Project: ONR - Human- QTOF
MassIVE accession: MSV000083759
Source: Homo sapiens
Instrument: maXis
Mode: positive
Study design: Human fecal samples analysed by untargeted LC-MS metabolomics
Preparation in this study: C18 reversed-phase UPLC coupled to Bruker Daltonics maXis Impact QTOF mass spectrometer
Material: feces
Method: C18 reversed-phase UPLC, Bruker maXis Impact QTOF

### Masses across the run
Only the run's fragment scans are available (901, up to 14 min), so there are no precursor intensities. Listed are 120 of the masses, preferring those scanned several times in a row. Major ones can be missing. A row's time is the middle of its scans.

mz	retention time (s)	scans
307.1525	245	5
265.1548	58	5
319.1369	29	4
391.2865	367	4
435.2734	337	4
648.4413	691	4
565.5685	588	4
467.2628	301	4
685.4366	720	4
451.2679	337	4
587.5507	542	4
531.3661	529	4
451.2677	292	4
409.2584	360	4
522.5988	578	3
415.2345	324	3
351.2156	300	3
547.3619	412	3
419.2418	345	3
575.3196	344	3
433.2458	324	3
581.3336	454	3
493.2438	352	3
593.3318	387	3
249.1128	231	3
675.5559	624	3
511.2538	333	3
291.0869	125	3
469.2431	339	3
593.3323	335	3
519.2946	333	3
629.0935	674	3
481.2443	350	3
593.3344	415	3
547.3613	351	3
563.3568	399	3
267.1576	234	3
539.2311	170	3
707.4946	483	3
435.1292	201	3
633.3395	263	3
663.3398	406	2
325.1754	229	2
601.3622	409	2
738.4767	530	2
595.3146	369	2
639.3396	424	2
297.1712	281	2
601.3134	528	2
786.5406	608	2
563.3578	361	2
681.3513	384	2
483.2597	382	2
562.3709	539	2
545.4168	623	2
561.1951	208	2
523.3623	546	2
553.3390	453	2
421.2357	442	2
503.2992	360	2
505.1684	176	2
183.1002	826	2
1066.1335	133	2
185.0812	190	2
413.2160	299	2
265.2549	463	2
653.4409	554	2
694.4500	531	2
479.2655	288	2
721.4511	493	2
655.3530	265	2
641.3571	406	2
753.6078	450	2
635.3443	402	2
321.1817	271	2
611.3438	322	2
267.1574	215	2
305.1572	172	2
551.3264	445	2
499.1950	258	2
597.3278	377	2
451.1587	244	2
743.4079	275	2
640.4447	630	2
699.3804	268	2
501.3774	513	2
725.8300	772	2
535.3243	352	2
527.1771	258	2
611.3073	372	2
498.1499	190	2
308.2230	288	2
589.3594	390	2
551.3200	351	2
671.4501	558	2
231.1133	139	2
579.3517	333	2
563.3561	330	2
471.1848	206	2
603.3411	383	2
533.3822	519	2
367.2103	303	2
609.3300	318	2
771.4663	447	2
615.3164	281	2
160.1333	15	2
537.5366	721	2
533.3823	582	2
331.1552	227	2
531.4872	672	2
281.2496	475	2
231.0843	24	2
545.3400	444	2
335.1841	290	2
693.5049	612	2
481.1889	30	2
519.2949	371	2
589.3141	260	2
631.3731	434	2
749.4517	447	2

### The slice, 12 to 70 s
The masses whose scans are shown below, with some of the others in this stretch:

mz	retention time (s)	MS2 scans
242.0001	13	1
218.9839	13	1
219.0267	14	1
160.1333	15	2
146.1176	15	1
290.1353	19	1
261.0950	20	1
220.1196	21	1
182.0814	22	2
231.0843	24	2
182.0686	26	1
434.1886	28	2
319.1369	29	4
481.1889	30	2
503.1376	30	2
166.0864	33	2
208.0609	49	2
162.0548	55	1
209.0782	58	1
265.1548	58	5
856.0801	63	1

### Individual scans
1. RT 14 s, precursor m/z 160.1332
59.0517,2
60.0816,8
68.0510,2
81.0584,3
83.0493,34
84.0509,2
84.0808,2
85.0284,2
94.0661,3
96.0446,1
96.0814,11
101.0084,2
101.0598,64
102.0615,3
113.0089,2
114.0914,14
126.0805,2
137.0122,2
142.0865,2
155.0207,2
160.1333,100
The ion is C8H18NO2+.
Peak assignments:
  160.1333 = C8H18NO2+ precursor
  114.0914 = C6H12NO+ (loss of C2H6O)
  101.0598 = C5H9O2+ (loss of C3H9N)
  96.0814 = C6H10N+
  94.0661 = C6H8N+
  83.0493 = C5H7O+
  60.0816 = C3H10N+ (loss of C5H8O2)
Structure candidates for C8H18NO2 [M]+, most likely first:
  (2-hydroxy-4-oxopentyl)-trimethylazanium, CC(=O)CC(O)C[N+](C)(C)C 0.24
  not listed 0.76

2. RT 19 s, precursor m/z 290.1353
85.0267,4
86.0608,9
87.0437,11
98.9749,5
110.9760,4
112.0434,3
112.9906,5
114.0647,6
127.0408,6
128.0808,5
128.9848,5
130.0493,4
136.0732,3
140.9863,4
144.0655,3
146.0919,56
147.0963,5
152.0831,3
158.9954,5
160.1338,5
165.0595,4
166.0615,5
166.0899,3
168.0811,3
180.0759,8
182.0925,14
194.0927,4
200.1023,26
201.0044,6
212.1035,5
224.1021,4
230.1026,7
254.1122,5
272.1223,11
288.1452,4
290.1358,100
Ranked ion formulas (unconfirmed): C11H20N3O6+, score 0.77. If right, neutral C11H19N3O6, [M+H]+. Under C11H20N3O6+: assigned product ions: 254.1122 C11H16N3O4+, 230.1026 C10H16NO5+, 212.1035 C9H14N3O3+, 200.1023 C8H14N3O3+, 194.0927 C9H12N3O2+, 182.0925 C8H12N3O2+, 180.0759 C8H10N3O2+, 160.1338 C8H18NO2+, 152.0831 C7H10N3O+, 146.0919 C5H12N3O2+, 144.0655 C6H10NO3+, 136.0732 C3H10N3O3+, 130.0493 C5H8NO3+, 128.0808 C5H10N3O+, 127.0408 C6H7O3+, 87.0437 C4H7O2+, 86.0608 C4H8NO+.

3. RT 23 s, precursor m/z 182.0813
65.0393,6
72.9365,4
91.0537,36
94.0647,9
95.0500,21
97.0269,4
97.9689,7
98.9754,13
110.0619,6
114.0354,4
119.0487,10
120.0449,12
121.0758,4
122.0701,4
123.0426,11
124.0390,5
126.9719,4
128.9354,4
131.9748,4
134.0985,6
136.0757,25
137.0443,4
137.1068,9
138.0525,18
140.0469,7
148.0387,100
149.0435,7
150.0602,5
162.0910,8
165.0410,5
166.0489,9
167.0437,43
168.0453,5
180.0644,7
Tentatively Tyrosine, NC(Cc1ccc(O)cc1)C(=O)O (C9H11NO3, [M+H]+). A better scan would help confirm this.
Peak assignments:
  166.0489 = C8H8NO3+ (loss of CH4)
  148.0387 = C8H6NO2+
  136.0757 = C8H10NO+ (loss of CH2O2)
  124.0390 = C6H6NO2+ (loss of C3H6O)
  120.0449 = C7H6NO+ (loss of C2H6O2)
  119.0487 = C8H7O+ (loss of CH5NO2)
  110.0619 = C6H8NO+ (loss of C3H4O2)
  95.0500 = C6H7O+ (loss of C3H5NO2)
  94.0647 = C6H8N+ (loss of C3H4O3)
  91.0537 = C7H7+ (loss of C2H5NO3)
  65.0393 = C5H5+ (loss of C4H7NO3)
Structure candidates for C9H11NO3 [M+H]+, most likely first:
  Tyrosine, NC(Cc1ccc(O)cc1)C(=O)O 0.62
  not listed 0.38

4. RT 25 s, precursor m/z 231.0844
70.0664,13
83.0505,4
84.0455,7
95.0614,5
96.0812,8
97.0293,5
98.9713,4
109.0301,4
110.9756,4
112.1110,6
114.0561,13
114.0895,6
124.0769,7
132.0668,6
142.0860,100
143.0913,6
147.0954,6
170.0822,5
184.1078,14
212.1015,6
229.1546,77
Fragments with one fitting formula: 95.0614 C5H7N2+, 84.0455 C4H6NO+, 70.0664 C4H8N+.

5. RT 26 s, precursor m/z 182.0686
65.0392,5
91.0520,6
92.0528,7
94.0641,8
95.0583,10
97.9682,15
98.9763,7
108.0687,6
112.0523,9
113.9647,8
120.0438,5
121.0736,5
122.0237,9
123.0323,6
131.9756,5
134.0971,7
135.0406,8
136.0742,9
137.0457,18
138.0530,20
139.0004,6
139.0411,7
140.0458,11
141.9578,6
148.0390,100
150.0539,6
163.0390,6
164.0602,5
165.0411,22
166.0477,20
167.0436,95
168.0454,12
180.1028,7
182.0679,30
C6H8N5O2+; most likely C6H7N5O2 as [M+H]+. No structure assigned.
Peak assignments:
  182.0679 = C6H8N5O2+ precursor
  165.0411 = C6H5N4O2+ (loss of NH3)
  140.0458 = C5H6N3O2+ (loss of CH2N2)
  137.0457 = C5H5N4O+ (loss of CH3NO)
  112.0523 = C4H6N3O+ (loss of C2H2N2O)

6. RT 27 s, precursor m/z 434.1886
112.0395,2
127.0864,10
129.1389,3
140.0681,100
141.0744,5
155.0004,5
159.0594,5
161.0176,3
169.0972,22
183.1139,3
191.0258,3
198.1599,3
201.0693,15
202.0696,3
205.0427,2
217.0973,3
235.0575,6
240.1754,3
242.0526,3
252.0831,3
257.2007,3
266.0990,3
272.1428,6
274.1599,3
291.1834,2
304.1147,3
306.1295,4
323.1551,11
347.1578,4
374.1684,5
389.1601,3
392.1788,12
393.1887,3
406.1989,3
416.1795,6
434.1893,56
C17H32N5O4S2+; most likely C17H31N5O4S2 as [M+H]+. No structure assigned. A better scan would help confirm this.
Peak assignments:
  434.1893 = C17H32N5O4S2+ precursor
  416.1795 = C17H30N5O3S2+ (loss of H2O)
  392.1788 = C15H30N5O3S2+ (loss of C2H2O)
  374.1684 = C15H28N5O2S2+ (loss of C2H4O2)
  169.0972 = C8H13N2O2+
  159.0594 = C6H11N2OS+
  127.0864 = C6H11N2O+

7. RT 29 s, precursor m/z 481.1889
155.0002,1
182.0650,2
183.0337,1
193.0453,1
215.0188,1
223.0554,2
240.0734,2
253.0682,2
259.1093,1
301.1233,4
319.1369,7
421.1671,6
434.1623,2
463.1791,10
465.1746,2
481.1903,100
C18H34NaO13+; most likely C18H34O13 as [M+Na]+. No structure assigned. A better scan would help confirm this.
Peak assignments:
  481.1903 = C18H34NaO13+ precursor
  463.1791 = C18H32NaO12+ (loss of H2O)
  421.1671 = C16H30NaO11+ (loss of C2H4O2)
  319.1369 = C12H24NaO8+ (loss of C6H10O5)

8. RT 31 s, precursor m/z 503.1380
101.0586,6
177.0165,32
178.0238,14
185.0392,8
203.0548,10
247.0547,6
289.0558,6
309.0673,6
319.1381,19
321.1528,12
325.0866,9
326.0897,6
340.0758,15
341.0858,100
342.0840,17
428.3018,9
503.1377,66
C19H28NaO14+; most likely C19H28O14 as [M+Na]+. No structure assigned. Class: Organooxygen compounds.
Peak assignments:
  503.1377 = C19H28NaO14+ precursor
  341.0858 = C13H18NaO9+ (loss of C6H10O5)
  177.0165 = C7H6NaO4+
  101.0586 = C5H9O2+
Structure candidates for C19H28O14 [M+Na]+, most likely first:
  COc1cc(O)cc(OC2OC(CO)C(O)C(O)C2O)c1OC1OC(CO)C(O)C(O)C1O (in silico) 0.11
  COc1c(OC2OC(CO)C(O)C(O)C2O)ccc(OC2OC(CO)C(O)C(O)C2O)c1O (in silico) 0.04
  COc1cc(OC2OC(CO)C(O)C(O)C2O)cc(O)c1OC1OC(CO)C(O)C(O)C1O (in silico) 0.04
  not listed 0.81

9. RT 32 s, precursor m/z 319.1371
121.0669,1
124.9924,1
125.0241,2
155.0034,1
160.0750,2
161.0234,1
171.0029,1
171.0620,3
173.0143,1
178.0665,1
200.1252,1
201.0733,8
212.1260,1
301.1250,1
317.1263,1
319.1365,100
Best ion formula, uncertain: C12H24NaO8+.
Peak assignments:
  319.1365 = C12H24NaO8+ precursor
  301.1250 = C12H22NaO7+ (loss of H2O)
  201.0733 = C7H14NaO5+ (loss of C5H10O3)
  171.0620 = C6H12NaO4+ (loss of C6H12O4)
  125.0241 = C6H5O3+
  121.0669 = C8H9O+

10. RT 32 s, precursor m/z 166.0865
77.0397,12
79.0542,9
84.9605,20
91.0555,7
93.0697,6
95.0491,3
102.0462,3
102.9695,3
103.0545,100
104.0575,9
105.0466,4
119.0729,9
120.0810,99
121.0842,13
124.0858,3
Phenylalanine, C9H11NO2, [M+H]+, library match (level 2). SMILES NC(Cc1ccccc1)C(=O)O. Belongs to Organic acids and derivatives / Carboxylic acids and derivatives.
Peak assignments:
  120.0810 = C8H10N+ phenylalanine immonium
  103.0545 = C8H7+ (loss of CH5NO2)
  93.0697 = C7H9+ (piece *Cc1ccccc1)
  91.0555 = C7H7+ benzyl/tropylium
  79.0542 = C6H7+ (piece *c1ccccc1)

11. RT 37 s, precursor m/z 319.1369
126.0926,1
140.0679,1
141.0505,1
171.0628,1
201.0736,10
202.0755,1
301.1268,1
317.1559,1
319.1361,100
C12H24NaO8+; most likely C12H24O8 as [M+Na]+. No structure assigned.
Peak assignments:
  319.1361 = C12H24NaO8+ precursor
  301.1268 = C12H22NaO7+ (loss of H2O)
  201.0736 = C7H14NaO5+ (loss of C5H10O3)
  171.0628 = C6H12NaO4+ (loss of C6H12O4)

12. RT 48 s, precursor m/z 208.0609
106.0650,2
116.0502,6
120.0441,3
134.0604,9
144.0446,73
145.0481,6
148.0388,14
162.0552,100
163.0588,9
C10H10NO4+; most likely C10H9NO4 as [M+H]+. No structure assigned. Class: Indoles and derivatives.
Peak assignments:
  162.0552 = C9H8NO2+ (loss of CH2O2)
  148.0388 = C8H6NO2+ (loss of C2H4O2)
  144.0446 = C9H6NO+ (loss of CH2O2 + H2O)
  134.0604 = C8H8NO+ (loss of C2H2O3)
  116.0502 = C8H6N+ (loss of C2H4O4)
Structure candidates for C10H9NO4 [M+H]+, most likely first:
  2-(7-hydroxy-2-oxo-1,3-dihydroindol-3-yl)acetic acid, O=C(O)CC1C(=O)Nc2c(O)cccc21 0.14
  2-(6-hydroxy-2-oxo-1,3-dihydroindol-3-yl)acetic acid, O=C(O)CC1C(=O)Nc2cc(O)ccc21 0.05
  2-(5-hydroxy-2-oxo-1,3-dihydroindol-3-yl)acetic acid, O=C(O)CC1C(=O)Nc2ccc(O)cc21 (in silico) 0.03
  not listed 0.78

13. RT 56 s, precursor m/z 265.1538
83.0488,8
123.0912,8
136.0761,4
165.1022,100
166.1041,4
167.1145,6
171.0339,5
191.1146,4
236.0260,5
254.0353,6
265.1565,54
Ranked ion formulas (unconfirmed): C14H21N2O3+, score 0.09.

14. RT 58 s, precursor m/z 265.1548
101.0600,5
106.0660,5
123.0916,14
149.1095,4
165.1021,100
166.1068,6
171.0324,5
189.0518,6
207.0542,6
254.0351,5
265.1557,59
Ranked ion formulas (unconfirmed): C14H21N2O3+, score 0.27.

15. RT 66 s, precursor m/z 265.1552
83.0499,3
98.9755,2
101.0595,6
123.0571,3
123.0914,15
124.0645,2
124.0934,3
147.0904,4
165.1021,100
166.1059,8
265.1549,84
Ranked ion formulas (unconfirmed): C14H21N2O3+, score 0.50. If right, neutral C14H20N2O3, [M+H]+. Under C14H21N2O3+: fragments: 165.1021 C9H13N2O+, 123.0914 C7H11N2+, 101.0595 C5H9O2+.

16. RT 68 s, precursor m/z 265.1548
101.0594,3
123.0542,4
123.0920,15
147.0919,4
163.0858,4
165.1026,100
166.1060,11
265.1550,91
Ranked ion formulas (unconfirmed): C14H21N2O3+, score 0.42.

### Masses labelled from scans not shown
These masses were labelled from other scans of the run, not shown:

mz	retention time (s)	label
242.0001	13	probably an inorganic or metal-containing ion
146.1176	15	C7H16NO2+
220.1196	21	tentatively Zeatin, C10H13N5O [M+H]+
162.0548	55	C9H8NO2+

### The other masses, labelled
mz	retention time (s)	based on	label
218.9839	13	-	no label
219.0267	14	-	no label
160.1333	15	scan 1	C8H18NO2+
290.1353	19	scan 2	no label
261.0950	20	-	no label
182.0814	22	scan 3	tentatively Tyrosine, C9H11NO3 [M+H]+
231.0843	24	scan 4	no label
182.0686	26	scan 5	probably C6H7N5O2 [M+H]+
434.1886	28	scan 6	probably C17H31N5O4S2 [M+H]+
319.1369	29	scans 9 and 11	probably C12H24O8 [M+Na]+
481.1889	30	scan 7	probably C18H34O13 [M+Na]+
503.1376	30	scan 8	probably C19H28O14 [M+Na]+
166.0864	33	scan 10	putatively Phenylalanine, C9H11NO2 [M+H]+
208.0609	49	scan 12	probably C10H9NO4 [M+H]+
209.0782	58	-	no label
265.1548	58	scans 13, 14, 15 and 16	no label
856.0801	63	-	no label